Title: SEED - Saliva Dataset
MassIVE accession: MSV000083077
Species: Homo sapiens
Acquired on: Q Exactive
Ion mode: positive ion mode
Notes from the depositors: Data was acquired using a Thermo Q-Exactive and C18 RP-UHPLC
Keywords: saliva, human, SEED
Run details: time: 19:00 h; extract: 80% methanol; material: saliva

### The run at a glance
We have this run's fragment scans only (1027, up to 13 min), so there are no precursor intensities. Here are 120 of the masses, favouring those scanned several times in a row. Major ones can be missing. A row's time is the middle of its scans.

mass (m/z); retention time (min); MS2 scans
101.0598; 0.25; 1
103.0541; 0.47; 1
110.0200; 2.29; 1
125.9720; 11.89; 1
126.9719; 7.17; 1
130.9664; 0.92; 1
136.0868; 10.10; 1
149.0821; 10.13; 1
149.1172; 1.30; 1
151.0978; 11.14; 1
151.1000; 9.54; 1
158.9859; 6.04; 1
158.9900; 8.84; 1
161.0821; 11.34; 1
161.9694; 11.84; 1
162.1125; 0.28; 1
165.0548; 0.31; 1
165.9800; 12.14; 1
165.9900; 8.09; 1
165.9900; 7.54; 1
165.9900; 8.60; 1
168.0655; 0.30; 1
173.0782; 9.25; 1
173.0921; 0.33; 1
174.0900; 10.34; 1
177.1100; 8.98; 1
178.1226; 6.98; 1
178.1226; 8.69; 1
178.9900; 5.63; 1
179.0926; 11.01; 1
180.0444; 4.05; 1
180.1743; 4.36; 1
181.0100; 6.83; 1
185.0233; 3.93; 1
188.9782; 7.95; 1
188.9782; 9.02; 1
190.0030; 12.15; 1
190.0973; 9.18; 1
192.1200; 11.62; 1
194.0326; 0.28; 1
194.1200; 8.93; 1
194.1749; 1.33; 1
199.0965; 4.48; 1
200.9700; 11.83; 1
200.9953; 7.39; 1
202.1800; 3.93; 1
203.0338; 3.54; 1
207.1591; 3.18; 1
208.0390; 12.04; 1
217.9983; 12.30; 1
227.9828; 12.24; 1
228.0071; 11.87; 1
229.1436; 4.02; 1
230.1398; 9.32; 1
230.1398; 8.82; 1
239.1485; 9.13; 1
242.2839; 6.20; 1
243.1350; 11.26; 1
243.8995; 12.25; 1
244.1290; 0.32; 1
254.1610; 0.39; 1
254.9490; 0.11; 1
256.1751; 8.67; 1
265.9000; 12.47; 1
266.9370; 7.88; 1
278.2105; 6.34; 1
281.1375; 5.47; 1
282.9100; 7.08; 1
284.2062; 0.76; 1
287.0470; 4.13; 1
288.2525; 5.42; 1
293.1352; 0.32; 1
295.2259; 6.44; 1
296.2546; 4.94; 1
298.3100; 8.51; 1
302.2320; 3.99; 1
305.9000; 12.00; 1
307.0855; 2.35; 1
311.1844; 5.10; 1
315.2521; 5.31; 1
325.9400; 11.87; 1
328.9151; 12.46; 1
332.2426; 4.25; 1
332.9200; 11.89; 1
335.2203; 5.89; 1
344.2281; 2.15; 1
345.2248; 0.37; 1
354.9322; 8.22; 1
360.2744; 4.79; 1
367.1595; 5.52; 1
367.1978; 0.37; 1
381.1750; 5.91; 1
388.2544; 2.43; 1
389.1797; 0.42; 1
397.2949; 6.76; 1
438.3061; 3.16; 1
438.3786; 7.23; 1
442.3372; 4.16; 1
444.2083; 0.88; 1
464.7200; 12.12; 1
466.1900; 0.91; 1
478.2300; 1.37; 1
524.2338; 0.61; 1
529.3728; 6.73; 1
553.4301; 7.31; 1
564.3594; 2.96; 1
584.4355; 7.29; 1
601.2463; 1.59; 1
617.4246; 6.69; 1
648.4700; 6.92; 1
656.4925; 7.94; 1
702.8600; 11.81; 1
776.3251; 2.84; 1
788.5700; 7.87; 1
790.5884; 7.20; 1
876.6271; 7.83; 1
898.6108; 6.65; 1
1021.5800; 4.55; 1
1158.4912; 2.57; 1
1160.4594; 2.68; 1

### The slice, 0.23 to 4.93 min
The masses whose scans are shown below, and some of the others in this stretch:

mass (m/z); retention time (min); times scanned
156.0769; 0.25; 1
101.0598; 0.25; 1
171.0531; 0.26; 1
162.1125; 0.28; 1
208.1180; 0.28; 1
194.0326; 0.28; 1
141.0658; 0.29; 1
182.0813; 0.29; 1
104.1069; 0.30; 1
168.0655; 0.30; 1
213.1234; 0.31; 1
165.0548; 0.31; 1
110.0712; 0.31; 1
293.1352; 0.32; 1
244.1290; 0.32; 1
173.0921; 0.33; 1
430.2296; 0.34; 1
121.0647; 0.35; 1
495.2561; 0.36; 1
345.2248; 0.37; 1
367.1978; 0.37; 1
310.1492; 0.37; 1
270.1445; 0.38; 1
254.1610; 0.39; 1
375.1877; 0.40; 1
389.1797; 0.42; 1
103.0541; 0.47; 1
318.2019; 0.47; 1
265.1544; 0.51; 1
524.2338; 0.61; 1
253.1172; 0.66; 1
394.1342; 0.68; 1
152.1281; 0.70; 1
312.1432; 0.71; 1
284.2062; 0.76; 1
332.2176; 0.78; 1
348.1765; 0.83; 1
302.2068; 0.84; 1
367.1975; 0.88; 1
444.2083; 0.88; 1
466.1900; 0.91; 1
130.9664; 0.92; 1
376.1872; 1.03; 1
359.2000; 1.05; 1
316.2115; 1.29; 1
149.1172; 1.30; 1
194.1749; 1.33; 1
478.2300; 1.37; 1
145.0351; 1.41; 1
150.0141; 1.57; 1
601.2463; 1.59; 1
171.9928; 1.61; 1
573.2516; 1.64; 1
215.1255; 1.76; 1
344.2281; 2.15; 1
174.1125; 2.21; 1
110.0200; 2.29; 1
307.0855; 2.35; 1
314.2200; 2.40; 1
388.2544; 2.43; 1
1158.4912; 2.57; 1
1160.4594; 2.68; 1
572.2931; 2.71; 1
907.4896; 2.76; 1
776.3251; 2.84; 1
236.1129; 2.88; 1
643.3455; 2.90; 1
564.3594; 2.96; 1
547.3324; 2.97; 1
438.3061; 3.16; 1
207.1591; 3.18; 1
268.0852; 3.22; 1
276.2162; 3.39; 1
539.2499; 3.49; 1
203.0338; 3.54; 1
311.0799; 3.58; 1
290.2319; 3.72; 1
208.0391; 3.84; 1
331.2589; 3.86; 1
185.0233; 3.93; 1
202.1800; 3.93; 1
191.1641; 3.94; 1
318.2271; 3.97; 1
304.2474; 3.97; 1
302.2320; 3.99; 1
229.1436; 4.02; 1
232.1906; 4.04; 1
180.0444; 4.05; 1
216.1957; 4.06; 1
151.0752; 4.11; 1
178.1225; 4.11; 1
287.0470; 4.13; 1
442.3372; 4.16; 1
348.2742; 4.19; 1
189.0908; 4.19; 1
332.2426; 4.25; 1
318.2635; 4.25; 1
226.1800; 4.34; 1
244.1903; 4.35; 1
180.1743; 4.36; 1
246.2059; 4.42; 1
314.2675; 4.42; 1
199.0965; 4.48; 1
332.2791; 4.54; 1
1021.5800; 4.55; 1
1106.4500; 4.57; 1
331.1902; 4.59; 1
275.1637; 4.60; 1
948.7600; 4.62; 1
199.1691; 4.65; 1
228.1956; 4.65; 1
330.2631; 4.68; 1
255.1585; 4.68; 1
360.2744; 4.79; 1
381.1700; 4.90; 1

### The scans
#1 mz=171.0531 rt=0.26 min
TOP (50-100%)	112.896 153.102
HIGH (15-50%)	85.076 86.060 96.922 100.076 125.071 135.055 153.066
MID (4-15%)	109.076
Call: Ion formula probably C5H12KN2O2+. Another ion of the same compound would help confirm this.

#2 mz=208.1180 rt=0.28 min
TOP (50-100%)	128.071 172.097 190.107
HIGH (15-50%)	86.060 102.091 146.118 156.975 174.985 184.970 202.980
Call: Likely formula C8H17NO5 ([M+H]+, ion C8H18NO5+). Estimated probability 0.97.
Peaks:
- 190.107: C8H16NO4+
- 172.097: C8H14NO3+
- 146.118: C7H16NO2+
- 128.071: C6H10NO2+
- 102.091: C5H12NO+
- 86.060: C4H8NO+

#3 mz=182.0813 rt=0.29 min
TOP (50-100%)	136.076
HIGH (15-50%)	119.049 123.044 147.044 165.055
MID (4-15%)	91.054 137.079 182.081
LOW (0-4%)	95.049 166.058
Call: C9H11NO3, seen as [M+H]+. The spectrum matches Tyrosine, NC(Cc1ccc(O)cc1)C(=O)O (MSI level 2).
Peaks:
- 182.081: C9H12NO3+ (precursor)
- 165.055: C9H9O3+
- 147.044: C9H7O2+
- 136.076: C8H10NO+
- 123.044: C7H7O2+
- 119.049: C8H7O+
- 95.049: C6H7O+
- 91.054: C7H7+

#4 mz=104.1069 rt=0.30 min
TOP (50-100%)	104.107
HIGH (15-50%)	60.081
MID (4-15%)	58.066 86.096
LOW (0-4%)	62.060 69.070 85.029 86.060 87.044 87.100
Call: Composition C5H14NO+; not identified further. Estimated probability 1.00.
Peaks:
- 104.107: C5H14NO+ (precursor)
- 86.096: C5H12N+
- 62.060: C2H8NO+
- 60.081: C3H10N+
- 58.066: C3H8N+

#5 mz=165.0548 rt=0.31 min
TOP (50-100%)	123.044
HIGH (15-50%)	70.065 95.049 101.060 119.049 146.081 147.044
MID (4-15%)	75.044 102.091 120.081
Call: Elutes with scan 3, and together they fit one molecule, C9H11NO3, as [M+H]+ there and [M+H-NH3]+ here. That would make the ion C9H9O3+.
Peaks:
- 147.044: C9H7O2+
- 123.044: C7H7O2+
- 119.049: C8H7O+
- 95.049: C6H7O+

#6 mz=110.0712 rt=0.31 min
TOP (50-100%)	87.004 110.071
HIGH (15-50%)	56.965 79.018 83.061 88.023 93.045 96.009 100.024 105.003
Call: Ion formula probably C5H8N3+. May be an in-source fragment.

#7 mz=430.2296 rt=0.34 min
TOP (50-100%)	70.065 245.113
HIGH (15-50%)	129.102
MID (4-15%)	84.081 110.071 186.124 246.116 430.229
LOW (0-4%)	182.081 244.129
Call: Likely formula C18H31N5O7 ([M+H]+, ion C18H32N5O7+). Estimated probability 1.00.
Possible structures for C18H31N5O7 [M+H]+ (probability):
- 19% NCCCCC(NC(=O)CN)C(=O)N1CCCC1C(=O)NC(CCC(=O)O)C(=O)O (in silico)
- 81% none of these
Peaks:
- 430.229: C18H32N5O7+ (precursor)
- 245.113: C10H17N2O5+
- 186.124: C8H16N3O2+
- 129.102: C6H13N2O+
- 110.071: C5H8N3+
- 84.081: C5H10N+
- 70.065: C4H8N+

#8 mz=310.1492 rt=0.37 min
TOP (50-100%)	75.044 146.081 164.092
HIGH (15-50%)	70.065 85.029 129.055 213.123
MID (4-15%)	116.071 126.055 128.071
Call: Ion formula probably C12H24NO8+. Estimated probability 0.77.
Peaks:
- 164.092: C6H14NO4+
- 146.081: C6H12NO3+
- 129.055: C6H9O3+
- 128.071: C6H10NO2+
- 126.055: C6H8NO2+
- 116.071: C5H10NO2+
- 85.029: C4H5O2+
- 75.044: C3H7O2+
- 70.065: C4H8N+

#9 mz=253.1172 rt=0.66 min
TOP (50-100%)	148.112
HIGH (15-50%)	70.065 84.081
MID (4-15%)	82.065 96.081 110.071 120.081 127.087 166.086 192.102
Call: Composition C12H17N2O4+; not identified further. Estimated probability 0.91.
Peaks:
- 192.102: C11H14NO2+
- 166.086: C9H12NO2+
- 148.112: C10H14N+
- 127.087: C6H11N2O+
- 120.081: C8H10N+
- 96.081: C6H10N+
- 84.081: C5H10N+
- 82.065: C5H8N+
- 70.065: C4H8N+

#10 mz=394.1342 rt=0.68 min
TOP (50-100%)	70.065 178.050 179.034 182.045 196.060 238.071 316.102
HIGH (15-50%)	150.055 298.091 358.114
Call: Composition C15H24NO11+; not identified further. Estimated probability 1.00.
Peaks:
- 358.114: C15H20NO9+
- 316.102: C13H18NO8+
- 298.091: C13H16NO7+
- 196.060: C9H10NO4+
- 182.045: C8H8NO4+
- 179.034: C9H7O4+
- 178.050: C9H8NO3+
- 150.055: C8H8NO2+
- 70.065: C4H8N+

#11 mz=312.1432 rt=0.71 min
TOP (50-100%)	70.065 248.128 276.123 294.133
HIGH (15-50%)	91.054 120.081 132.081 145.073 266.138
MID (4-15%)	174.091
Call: Likely formula C15H21NO6 ([M+H]+, ion C15H22NO6+). Estimated probability 0.97.
Possible structures for C15H21NO6 [M+H]+ (probability):
- 13% CC1OC(O)(CNC(Cc2ccccc2)C(=O)O)C(O)C1O (in silico)
- 87% none of these
Peaks:
- 294.133: C15H20NO5+
- 276.123: C15H18NO4+
- 266.138: C14H20NO4+
- 248.128: C14H18NO3+
- 174.091: C11H12NO+
- 132.081: C9H10N+
- 120.081: C8H10N+
- 91.054: C7H7+
- 70.065: C4H8N+

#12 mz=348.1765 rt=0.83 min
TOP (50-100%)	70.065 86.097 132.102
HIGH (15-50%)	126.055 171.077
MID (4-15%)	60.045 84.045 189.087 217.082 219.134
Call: Likely formula C14H25N3O7 ([M+H]+, ion C14H26N3O7+). Estimated probability 0.96. Class: Polypeptides.
Possible structures for C14H25N3O7 [M+H]+ (probability):
- 10% Glu-Ser-Leu, CC(C)CC(NC(=O)C(CO)NC(=O)C(N)CCC(=O)O)C(=O)O
- 4% Glu-Ser-Ile, CCC(C)C(NC(=O)C(CO)NC(=O)C(N)CCC(=O)O)C(=O)O
- 86% none of these
Peaks:
- 219.134: C9H19N2O4+
- 217.082: C8H13N2O5+
- 189.087: C7H13N2O4+
- 171.077: C7H11N2O3+
- 132.102: C6H14NO2+
- 126.055: C6H8NO2+
- 86.097: C5H12N+
- 84.045: C4H6NO+
- 70.065: C4H8N+
- 60.045: C2H6NO+

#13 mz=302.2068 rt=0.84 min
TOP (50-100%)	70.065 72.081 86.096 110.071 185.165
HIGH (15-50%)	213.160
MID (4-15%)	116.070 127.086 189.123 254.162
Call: Likely formula C14H27N3O4 ([M+H]+, ion C14H28N3O4+). Estimated probability 0.92.
Possible structures for C14H27N3O4 [M+H]+ (probability):
- 23% Ile-Val-Ala, CCC(C)C(N)C(=O)NC(C(=O)NC(C)C(=O)O)C(C)C
- 4% Val-Ile-Ala, CCC(C)C(NC(=O)C(N)C(C)C)C(=O)NC(C)C(=O)O
- 3% Leu-Val-Ala, CC(C)CC(N)C(=O)NC(C(=O)NC(C)C(=O)O)C(C)C
- 70% none of these
Peaks:
- 254.162: C13H22N2O3+•
- 213.160: C11H21N2O2+
- 189.123: C8H17N2O3+
- 185.165: C10H21N2O+
- 127.086: C6H11N2O+
- 116.070: C5H10NO2+
- 110.071: C5H8N3+
- 86.096: C5H12N+
- 72.081: C4H10N+
- 70.065: C4H8N+

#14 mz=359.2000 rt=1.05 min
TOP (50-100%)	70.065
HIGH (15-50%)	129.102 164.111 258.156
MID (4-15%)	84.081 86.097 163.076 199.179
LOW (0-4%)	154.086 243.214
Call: Tentative formulas, best first: C17H31N2O4S+, score 0.49. Fragments with one fitting formula: 129.102 C6H13N2O+, 86.097 C5H12N+, 70.065 C4H8N+. Commonly read as 70.065 (proline immonium), though other structures fit.

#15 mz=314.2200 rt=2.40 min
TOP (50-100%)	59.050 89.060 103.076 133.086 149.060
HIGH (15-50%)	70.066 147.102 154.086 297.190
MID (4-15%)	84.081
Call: Ion formula probably C13H32NO7+. Estimated probability 0.73.
Peaks:
- 297.190: C13H29O7+
- 154.086: C8H12NO2+
- 149.060: C9H9O2+
- 147.102: C7H15O3+
- 133.086: C6H13O3+
- 103.076: C5H11O2+
- 89.060: C4H9O2+
- 59.050: C3H7O+

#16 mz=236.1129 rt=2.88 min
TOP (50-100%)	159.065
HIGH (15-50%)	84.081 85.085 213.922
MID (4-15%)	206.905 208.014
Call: Composition C9H18NO6+; not identified further. Estimated probability 0.97.
Peaks:
- 159.065: C7H11O4+

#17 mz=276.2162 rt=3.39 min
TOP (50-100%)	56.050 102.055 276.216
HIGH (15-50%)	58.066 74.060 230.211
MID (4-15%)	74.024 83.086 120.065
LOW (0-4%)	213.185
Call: Likely formula C14H29NO4 ([M+H]+, ion C14H30NO4+). Estimated probability 0.91.
Peaks:
- 276.216: C14H30NO4+ (precursor)
- 230.211: C13H28NO2+
- 120.065: C4H10NO3+
- 102.055: C4H8NO2+
- 83.086: C6H11+
- 74.060: C3H8NO+
- 74.024: C2H4NO2+
- 58.066: C3H8N+
- 56.050: C3H6N+

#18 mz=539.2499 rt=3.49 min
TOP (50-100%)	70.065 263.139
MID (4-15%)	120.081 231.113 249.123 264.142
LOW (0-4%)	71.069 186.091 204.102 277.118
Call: Composition C28H35N4O7+; not identified further. Estimated probability 0.99.
Peaks:
- 263.139: C14H19N2O3+
- 249.123: C13H17N2O3+
- 231.113: C13H15N2O2+
- 120.081: C8H10N+
- 70.065: C4H8N+

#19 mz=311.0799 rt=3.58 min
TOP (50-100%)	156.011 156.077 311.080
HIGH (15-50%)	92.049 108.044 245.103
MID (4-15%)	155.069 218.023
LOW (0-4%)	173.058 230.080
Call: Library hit: Sulfadimethoxine; C12H14N4O4S; [M+H]+; COc1cc(NS(=O)(=O)c2ccc(N)cc2)nc(OC)n1. The spectrum does not separate it from Sulfadoxine (COc1ncnc(NS(=O)(=O)c2ccc(N)cc2)c1OC).
Peaks:
- 311.080: C12H15N4O4S+ (precursor)
- 245.103: C12H13N4O2+
- 218.023: C6H8N3O4S+
- 156.077: C6H10N3O2+
- 156.011: C6H6NO2S+
- 108.044: C6H6NO+
- 92.049: C6H6N+

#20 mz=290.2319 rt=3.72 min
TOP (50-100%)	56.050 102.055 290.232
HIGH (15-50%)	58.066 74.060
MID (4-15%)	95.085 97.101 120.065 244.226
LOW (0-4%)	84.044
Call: Likely formula C15H31NO4 ([M+H]+, ion C15H32NO4+). Estimated probability 0.90.
Peaks:
- 290.232: C15H32NO4+ (precursor)
- 244.226: C14H30NO2+
- 120.065: C4H10NO3+
- 102.055: C4H8NO2+
- 97.101: C7H13+
- 95.085: C7H11+
- 74.060: C3H8NO+
- 58.066: C3H8N+
- 56.050: C3H6N+

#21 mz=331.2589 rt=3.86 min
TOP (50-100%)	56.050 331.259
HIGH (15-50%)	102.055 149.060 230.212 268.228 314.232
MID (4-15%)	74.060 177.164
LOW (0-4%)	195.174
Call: Likely formula C17H34N2O4 ([M+H]+, ion C17H35N2O4+). Estimated probability 0.94. Class: Carboxylic acids and derivatives.
Peaks:
- 331.259: C17H35N2O4+ (precursor)
- 314.232: C17H32NO4+
- 268.228: C16H30NO2+
- 230.212: C13H28NO2+
- 177.164: C13H21+
- 149.060: C9H9O2+
- 102.055: C4H8NO2+
- 74.060: C3H8NO+
- 56.050: C3H6N+

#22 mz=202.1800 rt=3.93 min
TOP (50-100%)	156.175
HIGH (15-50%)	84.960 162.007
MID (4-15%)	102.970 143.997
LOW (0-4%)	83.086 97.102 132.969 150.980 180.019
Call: Likely formula C11H23NO2 ([M+H]+, ion C11H24NO2+). Estimated probability 0.99. Class: Carboxylic acids and derivatives.
Possible structures for C11H23NO2 [M+H]+ (probability):
- 45% 2-aminoundecanoic acid, CCCCCCCCCC(N)C(=O)O
- 7% CC(C)CCCCCCC(N)C(=O)O (in silico)
- 48% none of these
Peaks:
- 156.175: C10H22N+

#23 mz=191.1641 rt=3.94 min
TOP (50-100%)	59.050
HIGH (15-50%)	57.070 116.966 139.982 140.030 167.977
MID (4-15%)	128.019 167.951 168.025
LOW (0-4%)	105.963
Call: Likely formula C10H22O3 ([M+H]+, ion C10H23O3+). Estimated probability 0.92.
Possible structures for C10H22O3 [M+H]+ (probability):
- 13% 1-(1-butoxypropan-2-yloxy)propan-2-ol, CCCCOCC(C)OCC(C)O
- 5% 3-(3-butoxypropoxy)propan-1-ol, CCCCOCCCOCCCO (in silico)
- 3% 2-(2-butoxypropoxy)propan-1-ol, CCCCOC(C)COC(C)CO
- 79% none of these
Peaks:
- 59.050: C3H7O+
- 57.070: C4H9+

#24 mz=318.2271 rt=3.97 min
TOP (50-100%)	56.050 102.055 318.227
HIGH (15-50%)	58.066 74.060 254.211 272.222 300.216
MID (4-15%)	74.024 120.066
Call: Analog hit: 3-hydroxylauroyl L-2-aminoadipic acid | CCCCCCCCCC(O)CC(=O)NC(CCCC(=O)O)C(=O)O | [M+H]+ | delta -42.0106 | -C2H2O. Formula C16H31NO5, [M+H]+. The scaffold is a hypothesis.
Peaks:
- 318.227: C16H32NO5+ (precursor)
- 300.216: C16H30NO4+
- 272.222: C15H30NO3+
- 254.211: C15H28NO2+
- 120.066: C4H10NO3+
- 102.055: C4H8NO2+
- 74.060: C3H8NO+
- 56.050: C3H6N+

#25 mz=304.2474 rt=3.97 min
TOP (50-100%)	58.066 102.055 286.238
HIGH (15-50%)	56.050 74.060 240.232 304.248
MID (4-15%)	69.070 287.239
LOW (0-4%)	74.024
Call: Ion formula probably C16H34NO4+. Estimated probability 0.66.
Peaks:
- 304.248: C16H34NO4+ (precursor)
- 286.238: C16H32NO3+
- 240.232: C15H30NO+
- 102.055: C4H8NO2+
- 74.060: C3H8NO+
- 69.070: C5H9+
- 58.066: C3H8N+
- 56.050: C3H6N+

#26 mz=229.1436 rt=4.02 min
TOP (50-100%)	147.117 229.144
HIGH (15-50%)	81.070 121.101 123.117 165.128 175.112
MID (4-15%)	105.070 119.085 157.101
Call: C12H20O4, [M+H]+: FA 12:2;O2 or an isomer (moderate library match). The places of the oxygens and of any double bond are not determined.
Peaks:
- 229.144: C12H21O4+ (precursor)
- 175.112: C12H15O+
- 165.128: C11H17O+
- 157.101: C12H13+
- 147.117: C11H15+
- 123.117: C9H15+
- 121.101: C9H13+
- 119.085: C9H11+
- 105.070: C8H9+
- 81.070: C6H9+

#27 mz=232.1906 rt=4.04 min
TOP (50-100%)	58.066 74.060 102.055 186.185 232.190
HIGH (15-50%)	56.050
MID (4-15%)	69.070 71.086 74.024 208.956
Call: Likely formula C12H25NO3 ([M+H]+, ion C12H26NO3+). Estimated probability 1.00. Class: Carboxylic acids and derivatives.
Possible structures for C12H25NO3 [M+H]+ (probability):
- 41% 2-amino-4-octoxybutanoic acid, CCCCCCCCOCCC(N)C(=O)O
- 59% none of these
Peaks:
- 232.190: C12H26NO3+ (precursor)
- 186.185: C11H24NO+
- 102.055: C4H8NO2+
- 74.060: C3H8NO+
- 74.024: C2H4NO2+
- 71.086: C5H11+
- 69.070: C5H9+
- 58.066: C3H8N+
- 56.050: C3H6N+

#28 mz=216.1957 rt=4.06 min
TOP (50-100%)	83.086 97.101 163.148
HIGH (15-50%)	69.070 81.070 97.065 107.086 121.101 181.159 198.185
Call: Composition C12H26NO2+; not identified further. Estimated probability 1.00.
Peaks:
- 198.185: C12H24NO+
- 181.159: C12H21O+
- 163.148: C12H19+
- 121.101: C9H13+
- 107.086: C8H11+
- 97.101: C7H13+
- 97.065: C6H9O+
- 83.086: C6H11+
- 81.070: C6H9+
- 69.070: C5H9+

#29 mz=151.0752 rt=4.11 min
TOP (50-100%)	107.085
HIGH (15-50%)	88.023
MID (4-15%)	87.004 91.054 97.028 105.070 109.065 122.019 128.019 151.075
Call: Likely formula C9H10O2 ([M+H]+, ion C9H11O2+). Estimated probability 1.00.
Possible structures for C9H10O2 [M+H]+ (probability):
- 21% 3,4-Dimethylbenzoic acid, Cc1ccc(C(=O)O)cc1C
- 8% 2,3-dimethylbenzoic acid, Cc1cccc(C(=O)O)c1C
- 8% 3,5-dimethylbenzoic acid, Cc1cc(C)cc(C(=O)O)c1
- 5% 2,4-dimethylbenzoic acid, Cc1ccc(C(=O)O)c(C)c1
- 58% none of these
Peaks:
- 151.075: C9H11O2+ (precursor)
- 109.065: C7H9O+
- 107.085: C8H11+
- 105.070: C8H9+
- 97.028: C5H5O2+
- 91.054: C7H7+

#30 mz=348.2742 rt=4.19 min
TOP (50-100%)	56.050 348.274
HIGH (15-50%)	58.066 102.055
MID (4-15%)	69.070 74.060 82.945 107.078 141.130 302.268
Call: Likely formula C18H37NO5 ([M+H]+, ion C18H38NO5+). Estimated probability 0.99.
Peaks:
- 348.274: C18H38NO5+ (precursor)
- 302.268: C17H36NO3+
- 102.055: C4H8NO2+
- 74.060: C3H8NO+
- 69.070: C5H9+
- 58.066: C3H8N+
- 56.050: C3H6N+

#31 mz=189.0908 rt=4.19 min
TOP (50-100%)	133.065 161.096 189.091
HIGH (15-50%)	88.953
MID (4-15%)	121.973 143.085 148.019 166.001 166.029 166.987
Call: Composition C12H13O2+; not identified further. Estimated probability 1.00.
Peaks:
- 189.091: C12H13O2+ (precursor)
- 161.096: C11H13O+
- 143.085: C11H11+
- 133.065: C9H9O+

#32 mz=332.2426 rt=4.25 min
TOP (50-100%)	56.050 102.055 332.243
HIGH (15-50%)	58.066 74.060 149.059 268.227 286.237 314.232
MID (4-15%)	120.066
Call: Likely formula C17H33NO5 ([M+H]+, ion C17H34NO5+). Estimated probability 0.98.
Peaks:
- 332.243: C17H34NO5+ (precursor)
- 314.232: C17H32NO4+
- 286.237: C16H32NO3+
- 268.227: C16H30NO2+
- 149.059: C9H9O2+
- 120.066: C4H10NO3+
- 102.055: C4H8NO2+
- 74.060: C3H8NO+
- 58.066: C3H8N+
- 56.050: C3H6N+

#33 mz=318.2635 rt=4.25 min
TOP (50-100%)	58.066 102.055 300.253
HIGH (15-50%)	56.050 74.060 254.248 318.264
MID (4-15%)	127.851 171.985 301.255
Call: Likely formula C17H35NO4 ([M+H]+, ion C17H36NO4+). Estimated probability 0.95.
Peaks:
- 318.264: C17H36NO4+ (precursor)
- 300.253: C17H34NO3+
- 254.248: C16H32NO+
- 102.055: C4H8NO2+
- 74.060: C3H8NO+
- 58.066: C3H8N+
- 56.050: C3H6N+

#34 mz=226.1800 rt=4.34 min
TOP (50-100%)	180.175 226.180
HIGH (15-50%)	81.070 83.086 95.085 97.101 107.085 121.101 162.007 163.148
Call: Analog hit: FA 13:1;O2 | [M+H-H2O]+ | delta -0.9840 | +HN -O. Ion formula C13H24NO2+. The scaffold is a hypothesis.
Peaks:
- 226.180: C13H24NO2+ (precursor)
- 180.175: C12H22N+
- 163.148: C12H19+
- 121.101: C9H13+
- 107.085: C8H11+
- 97.101: C7H13+
- 95.085: C7H11+
- 83.086: C6H11+
- 81.070: C6H9+

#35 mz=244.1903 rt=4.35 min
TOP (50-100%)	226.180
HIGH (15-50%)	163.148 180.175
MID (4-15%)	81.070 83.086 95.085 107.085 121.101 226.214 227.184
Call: Likely formula C13H25NO3 ([M+H]+, ion C13H26NO3+). Estimated probability 0.98. Class: Fatty Acyls.
Possible structures for C13H25NO3 [M+H]+ (probability):
- 21% 13-amino-13-oxotridecanoic acid, NC(=O)CCCCCCCCCCCC(=O)O (in silico)
- 79% none of these
Peaks:
- 226.180: C13H24NO2+
- 180.175: C12H22N+
- 163.148: C12H19+
- 121.101: C9H13+
- 107.085: C8H11+
- 95.085: C7H11+
- 83.086: C6H11+
- 81.070: C6H9+

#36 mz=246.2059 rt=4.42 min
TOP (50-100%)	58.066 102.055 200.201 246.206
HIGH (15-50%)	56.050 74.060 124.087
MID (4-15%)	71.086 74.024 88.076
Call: Likely formula C13H27NO3 ([M+H]+, ion C13H28NO3+). Estimated probability 0.99. Class: Carboxylic acids and derivatives.
Peaks:
- 246.206: C13H28NO3+ (precursor)
- 200.201: C12H26NO+
- 102.055: C4H8NO2+
- 88.076: C4H10NO+
- 74.060: C3H8NO+
- 74.024: C2H4NO2+
- 71.086: C5H11+
- 58.066: C3H8N+
- 56.050: C3H6N+

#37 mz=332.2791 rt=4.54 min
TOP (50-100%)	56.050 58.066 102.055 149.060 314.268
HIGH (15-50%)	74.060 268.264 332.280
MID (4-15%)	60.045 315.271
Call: Likely formula C18H37NO4 ([M+H]+, ion C18H38NO4+). Estimated probability 0.71.
Peaks:
- 332.280: C18H38NO4+ (precursor)
- 314.268: C18H36NO3+
- 268.264: C17H34NO+
- 102.055: C4H8NO2+
- 74.060: C3H8NO+
- 60.045: C2H6NO+
- 58.066: C3H8N+
- 56.050: C3H6N+

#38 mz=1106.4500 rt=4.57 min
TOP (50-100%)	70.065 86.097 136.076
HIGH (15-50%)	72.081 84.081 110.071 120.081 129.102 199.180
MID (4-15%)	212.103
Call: Fragments with one fitting formula: 136.076 C8H10NO+, 120.081 C8H10N+, 110.071 C5H8N3+, 86.097 C5H12N+, 84.081 C5H10N+, 72.081 C4H10N+, 70.065 C4H8N+. Commonly read as 136.076 (tyrosine immonium), 120.081 (phenylalanine immonium), 110.071 (histidine immonium), though other structures fit.

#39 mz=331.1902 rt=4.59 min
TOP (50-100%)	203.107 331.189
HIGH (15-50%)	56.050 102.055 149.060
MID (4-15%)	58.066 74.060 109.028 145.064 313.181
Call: Composition C20H27O4+; not identified further. Estimated probability 0.94.
Peaks:
- 331.189: C20H27O4+ (precursor)
- 313.181: C20H25O3+
- 203.107: C13H15O2+
- 149.060: C9H9O2+
- 145.064: C10H9O+
- 109.028: C6H5O2+

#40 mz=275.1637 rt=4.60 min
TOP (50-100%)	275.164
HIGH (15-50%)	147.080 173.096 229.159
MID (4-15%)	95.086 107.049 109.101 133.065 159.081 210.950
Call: Composition C17H23O3+; not identified further. Estimated probability 1.00. Class: Prenol lipids.
Peaks:
- 275.164: C17H23O3+ (precursor)
- 229.159: C16H21O+
- 173.096: C12H13O+
- 159.081: C11H11O+
- 147.080: C10H11O+
- 133.065: C9H9O+
- 109.101: C8H13+
- 107.049: C7H7O+
- 95.086: C7H11+

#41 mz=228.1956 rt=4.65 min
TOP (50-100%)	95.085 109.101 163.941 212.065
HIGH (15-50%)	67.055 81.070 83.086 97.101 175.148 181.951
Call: Composition C13H26NO2+; not identified further. Estimated probability 1.00.
Peaks:
- 175.148: C13H19+
- 109.101: C8H13+
- 97.101: C7H13+
- 95.085: C7H11+
- 83.086: C6H11+
- 81.070: C6H9+
- 67.055: C5H7+

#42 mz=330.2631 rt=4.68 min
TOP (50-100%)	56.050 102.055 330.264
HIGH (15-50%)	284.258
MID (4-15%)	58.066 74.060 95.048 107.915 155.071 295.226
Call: Likely formula C18H35NO4 ([M+H]+, ion C18H36NO4+). Estimated probability 0.79.
Possible structures for C18H35NO4 [M+H]+ (probability):
- 4% CCCCCCCCCCCCCC(=O)OC(C)C(N)C(=O)O (in silico)
- 4% 3-[2-carboxyethyl(dodecyl)amino]propanoic acid, CCCCCCCCCCCCN(CCC(=O)O)CCC(=O)O
- 4% Thr-C14:0, CCCCCCCCCCCCCC(=O)NC(C(=O)O)C(C)O
- 88% none of these
Peaks:
- 330.264: C18H36NO4+ (precursor)
- 295.226: C18H31O3+
- 284.258: C17H34NO2+
- 155.071: C8H11O3+
- 102.055: C4H8NO2+
- 95.048: C6H7O+
- 74.060: C3H8NO+
- 58.066: C3H8N+
- 56.050: C3H6N+

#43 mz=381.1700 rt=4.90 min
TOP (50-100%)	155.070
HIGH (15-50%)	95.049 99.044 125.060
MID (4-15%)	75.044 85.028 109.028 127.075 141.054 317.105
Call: Tentative formulas, best first: C23H25O5+, score 0.86. Assuming C23H25O5+: peaks explained: 155.070 C8H11O3+, 141.054 C7H9O3+, 127.075 C7H11O2+, 125.060 C7H9O2+, 109.028 C6H5O2+, 99.044 C5H7O2+, 95.049 C6H7O+, 85.028 C4H5O2+, 75.044 C3H7O2+.

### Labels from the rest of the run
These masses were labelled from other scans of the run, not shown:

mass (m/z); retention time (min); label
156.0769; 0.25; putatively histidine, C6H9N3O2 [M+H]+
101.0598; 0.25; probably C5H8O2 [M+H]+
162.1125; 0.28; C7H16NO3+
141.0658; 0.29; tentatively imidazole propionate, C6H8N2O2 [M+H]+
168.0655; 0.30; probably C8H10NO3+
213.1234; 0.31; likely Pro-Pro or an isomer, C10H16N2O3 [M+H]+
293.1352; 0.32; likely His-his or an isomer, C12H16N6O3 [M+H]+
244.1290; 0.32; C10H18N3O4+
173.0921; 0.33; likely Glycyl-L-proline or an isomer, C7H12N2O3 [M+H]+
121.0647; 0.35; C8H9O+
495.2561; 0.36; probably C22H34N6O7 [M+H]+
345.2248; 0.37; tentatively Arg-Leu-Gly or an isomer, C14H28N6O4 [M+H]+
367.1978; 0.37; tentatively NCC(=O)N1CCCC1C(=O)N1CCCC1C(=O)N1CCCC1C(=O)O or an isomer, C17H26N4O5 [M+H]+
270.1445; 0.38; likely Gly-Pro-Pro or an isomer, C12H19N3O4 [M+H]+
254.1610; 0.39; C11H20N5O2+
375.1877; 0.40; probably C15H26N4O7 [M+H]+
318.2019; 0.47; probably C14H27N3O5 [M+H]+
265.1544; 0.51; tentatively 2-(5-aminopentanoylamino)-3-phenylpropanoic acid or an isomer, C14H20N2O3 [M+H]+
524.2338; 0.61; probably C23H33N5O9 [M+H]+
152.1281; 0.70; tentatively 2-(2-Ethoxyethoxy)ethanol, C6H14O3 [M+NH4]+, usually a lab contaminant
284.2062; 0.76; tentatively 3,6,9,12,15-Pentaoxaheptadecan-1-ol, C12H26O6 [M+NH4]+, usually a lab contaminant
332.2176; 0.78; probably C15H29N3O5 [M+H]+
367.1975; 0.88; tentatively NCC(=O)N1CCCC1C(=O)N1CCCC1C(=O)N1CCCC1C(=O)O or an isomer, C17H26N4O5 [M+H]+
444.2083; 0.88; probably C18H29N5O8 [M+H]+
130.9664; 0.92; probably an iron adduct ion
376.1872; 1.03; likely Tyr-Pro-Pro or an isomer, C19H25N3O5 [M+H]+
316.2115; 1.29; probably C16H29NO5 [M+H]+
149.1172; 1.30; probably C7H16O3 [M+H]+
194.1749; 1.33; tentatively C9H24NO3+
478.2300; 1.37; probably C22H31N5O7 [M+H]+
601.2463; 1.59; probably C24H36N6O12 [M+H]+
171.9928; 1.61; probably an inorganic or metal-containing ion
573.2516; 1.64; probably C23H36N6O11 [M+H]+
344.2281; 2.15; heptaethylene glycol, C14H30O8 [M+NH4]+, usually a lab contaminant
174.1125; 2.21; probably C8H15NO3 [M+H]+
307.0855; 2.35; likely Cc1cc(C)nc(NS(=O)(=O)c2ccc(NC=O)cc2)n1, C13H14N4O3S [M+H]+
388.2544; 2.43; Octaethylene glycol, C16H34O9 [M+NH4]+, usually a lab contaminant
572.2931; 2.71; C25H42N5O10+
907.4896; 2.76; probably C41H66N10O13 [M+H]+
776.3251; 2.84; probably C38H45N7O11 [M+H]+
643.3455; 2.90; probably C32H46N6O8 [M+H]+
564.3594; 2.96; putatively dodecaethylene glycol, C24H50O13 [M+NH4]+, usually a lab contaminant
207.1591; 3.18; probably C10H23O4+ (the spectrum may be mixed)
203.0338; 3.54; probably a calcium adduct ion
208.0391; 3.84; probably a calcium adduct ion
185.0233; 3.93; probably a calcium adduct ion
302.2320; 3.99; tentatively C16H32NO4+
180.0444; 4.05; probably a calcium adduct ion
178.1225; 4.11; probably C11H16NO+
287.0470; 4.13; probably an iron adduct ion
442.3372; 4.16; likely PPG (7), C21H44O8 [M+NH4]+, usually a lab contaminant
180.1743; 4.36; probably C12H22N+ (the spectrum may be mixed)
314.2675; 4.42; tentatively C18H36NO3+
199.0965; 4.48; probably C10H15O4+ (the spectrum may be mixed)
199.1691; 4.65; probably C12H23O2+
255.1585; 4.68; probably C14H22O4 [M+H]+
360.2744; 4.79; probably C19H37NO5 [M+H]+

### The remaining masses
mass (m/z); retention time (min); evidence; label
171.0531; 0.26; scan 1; tentatively C5H12KN2O2+
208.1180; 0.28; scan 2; probably C8H17NO5 [M+H]+
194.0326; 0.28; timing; probably [M+K]+ of the molecule that gives 156.0769 (putatively histidine)
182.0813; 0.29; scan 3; putatively Tyrosine, C9H11NO3 [M+H]+
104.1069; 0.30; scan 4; C5H14NO+
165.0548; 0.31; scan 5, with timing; probably [M+H-NH3]+ of the molecule that gives 182.0813 (putatively Tyrosine)
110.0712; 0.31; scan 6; tentatively C5H8N3+
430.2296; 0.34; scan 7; probably C18H31N5O7 [M+H]+
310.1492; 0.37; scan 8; tentatively C12H24NO8+
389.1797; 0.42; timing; probably [M+Na]+ of the molecule that gives 367.1978 (tentatively NCC(=O)N1CCCC1C(=O)N1CCCC1C(=O)N1CCCC1C(=O)O or an isomer)
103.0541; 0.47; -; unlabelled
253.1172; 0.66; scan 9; C12H17N2O4+
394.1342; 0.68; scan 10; C15H24NO11+
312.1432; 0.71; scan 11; probably C15H21NO6 [M+H]+
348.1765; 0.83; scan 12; probably C14H25N3O7 [M+H]+
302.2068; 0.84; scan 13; probably C14H27N3O4 [M+H]+
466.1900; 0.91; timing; probably [M+Na]+ of the molecule that gives 444.2083 (C18H29N5O8)
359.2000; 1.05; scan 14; unlabelled
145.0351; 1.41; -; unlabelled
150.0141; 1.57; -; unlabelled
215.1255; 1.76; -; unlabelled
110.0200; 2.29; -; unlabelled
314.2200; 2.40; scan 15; tentatively C13H32NO7+
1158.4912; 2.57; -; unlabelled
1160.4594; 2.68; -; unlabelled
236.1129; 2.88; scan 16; C9H18NO6+
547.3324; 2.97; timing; probably [M+H]+ of the molecule that gives 564.3594 (putatively dodecaethylene glycol), usually a lab contaminant
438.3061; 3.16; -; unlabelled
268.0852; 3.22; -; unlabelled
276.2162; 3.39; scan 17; probably C14H29NO4 [M+H]+
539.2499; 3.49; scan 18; C28H35N4O7+
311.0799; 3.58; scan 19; putatively Sulfadimethoxine or an isomer, C12H14N4O4S [M+H]+, often an added standard
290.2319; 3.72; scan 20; probably C15H31NO4 [M+H]+
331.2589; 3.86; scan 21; probably C17H34N2O4 [M+H]+
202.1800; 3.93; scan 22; probably C11H23NO2 [M+H]+
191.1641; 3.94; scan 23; probably C10H22O3 [M+H]+
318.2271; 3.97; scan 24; probably C16H31NO5 [M+H]+
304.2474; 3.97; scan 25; tentatively C16H34NO4+
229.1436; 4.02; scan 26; tentatively FA 12:2;O2 or an isomer, C12H20O4 [M+H]+
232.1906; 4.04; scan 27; probably C12H25NO3 [M+H]+
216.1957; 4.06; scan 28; C12H26NO2+
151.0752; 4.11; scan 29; probably C9H10O2 [M+H]+
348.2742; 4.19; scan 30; probably C18H37NO5 [M+H]+
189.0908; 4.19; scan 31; C12H13O2+
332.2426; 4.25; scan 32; probably C17H33NO5 [M+H]+
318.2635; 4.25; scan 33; probably C17H35NO4 [M+H]+
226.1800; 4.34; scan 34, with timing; probably [M+H-H2O]+ of the molecule that gives 244.1903 (C13H25NO3)
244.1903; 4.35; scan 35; probably C13H25NO3 [M+H]+
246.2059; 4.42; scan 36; probably C13H27NO3 [M+H]+
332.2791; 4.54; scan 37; probably C18H37NO4 [M+H]+
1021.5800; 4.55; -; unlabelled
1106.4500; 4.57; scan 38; unlabelled
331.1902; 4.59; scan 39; C20H27O4+
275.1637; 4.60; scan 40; C17H23O3+
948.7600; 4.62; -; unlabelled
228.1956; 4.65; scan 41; C13H26NO2+
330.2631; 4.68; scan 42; probably C18H35NO4 [M+H]+
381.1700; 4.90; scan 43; unlabelled

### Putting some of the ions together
- At 0.25 min, 2 masses probably come from one molecule, putatively histidine (C6H9N3O2): 156.0769 [M+H]+ and 194.0326 [M+K]+.
- At 0.29 min, 2 masses probably come from one molecule, putatively Tyrosine (C9H11NO3): 182.0813 [M+H]+ and 165.0548 [M+H-NH3]+.
- At 0.37 min, 2 masses probably come from one molecule, tentatively NCC(=O)N1CCCC1C(=O)N1CCCC1C(=O)N1CCCC1C(=O)O or an isomer (C17H26N4O5): 367.1978 [M+H]+ and 389.1797 [M+Na]+.
- At 0.88 min, 2 masses probably come from one molecule, C18H29N5O8: 444.2083 [M+H]+ and 466.1900 [M+Na]+.
- At 2.96 min, 2 masses probably come from one molecule, putatively dodecaethylene glycol (C24H50O13), usually a lab contaminant: 564.3594 [M+NH4]+ and 547.3324 [M+H]+.
- At 4.35 min, 2 masses probably come from one molecule, C13H25NO3: 244.1903 [M+H]+ and 226.1800 [M+H-H2O]+.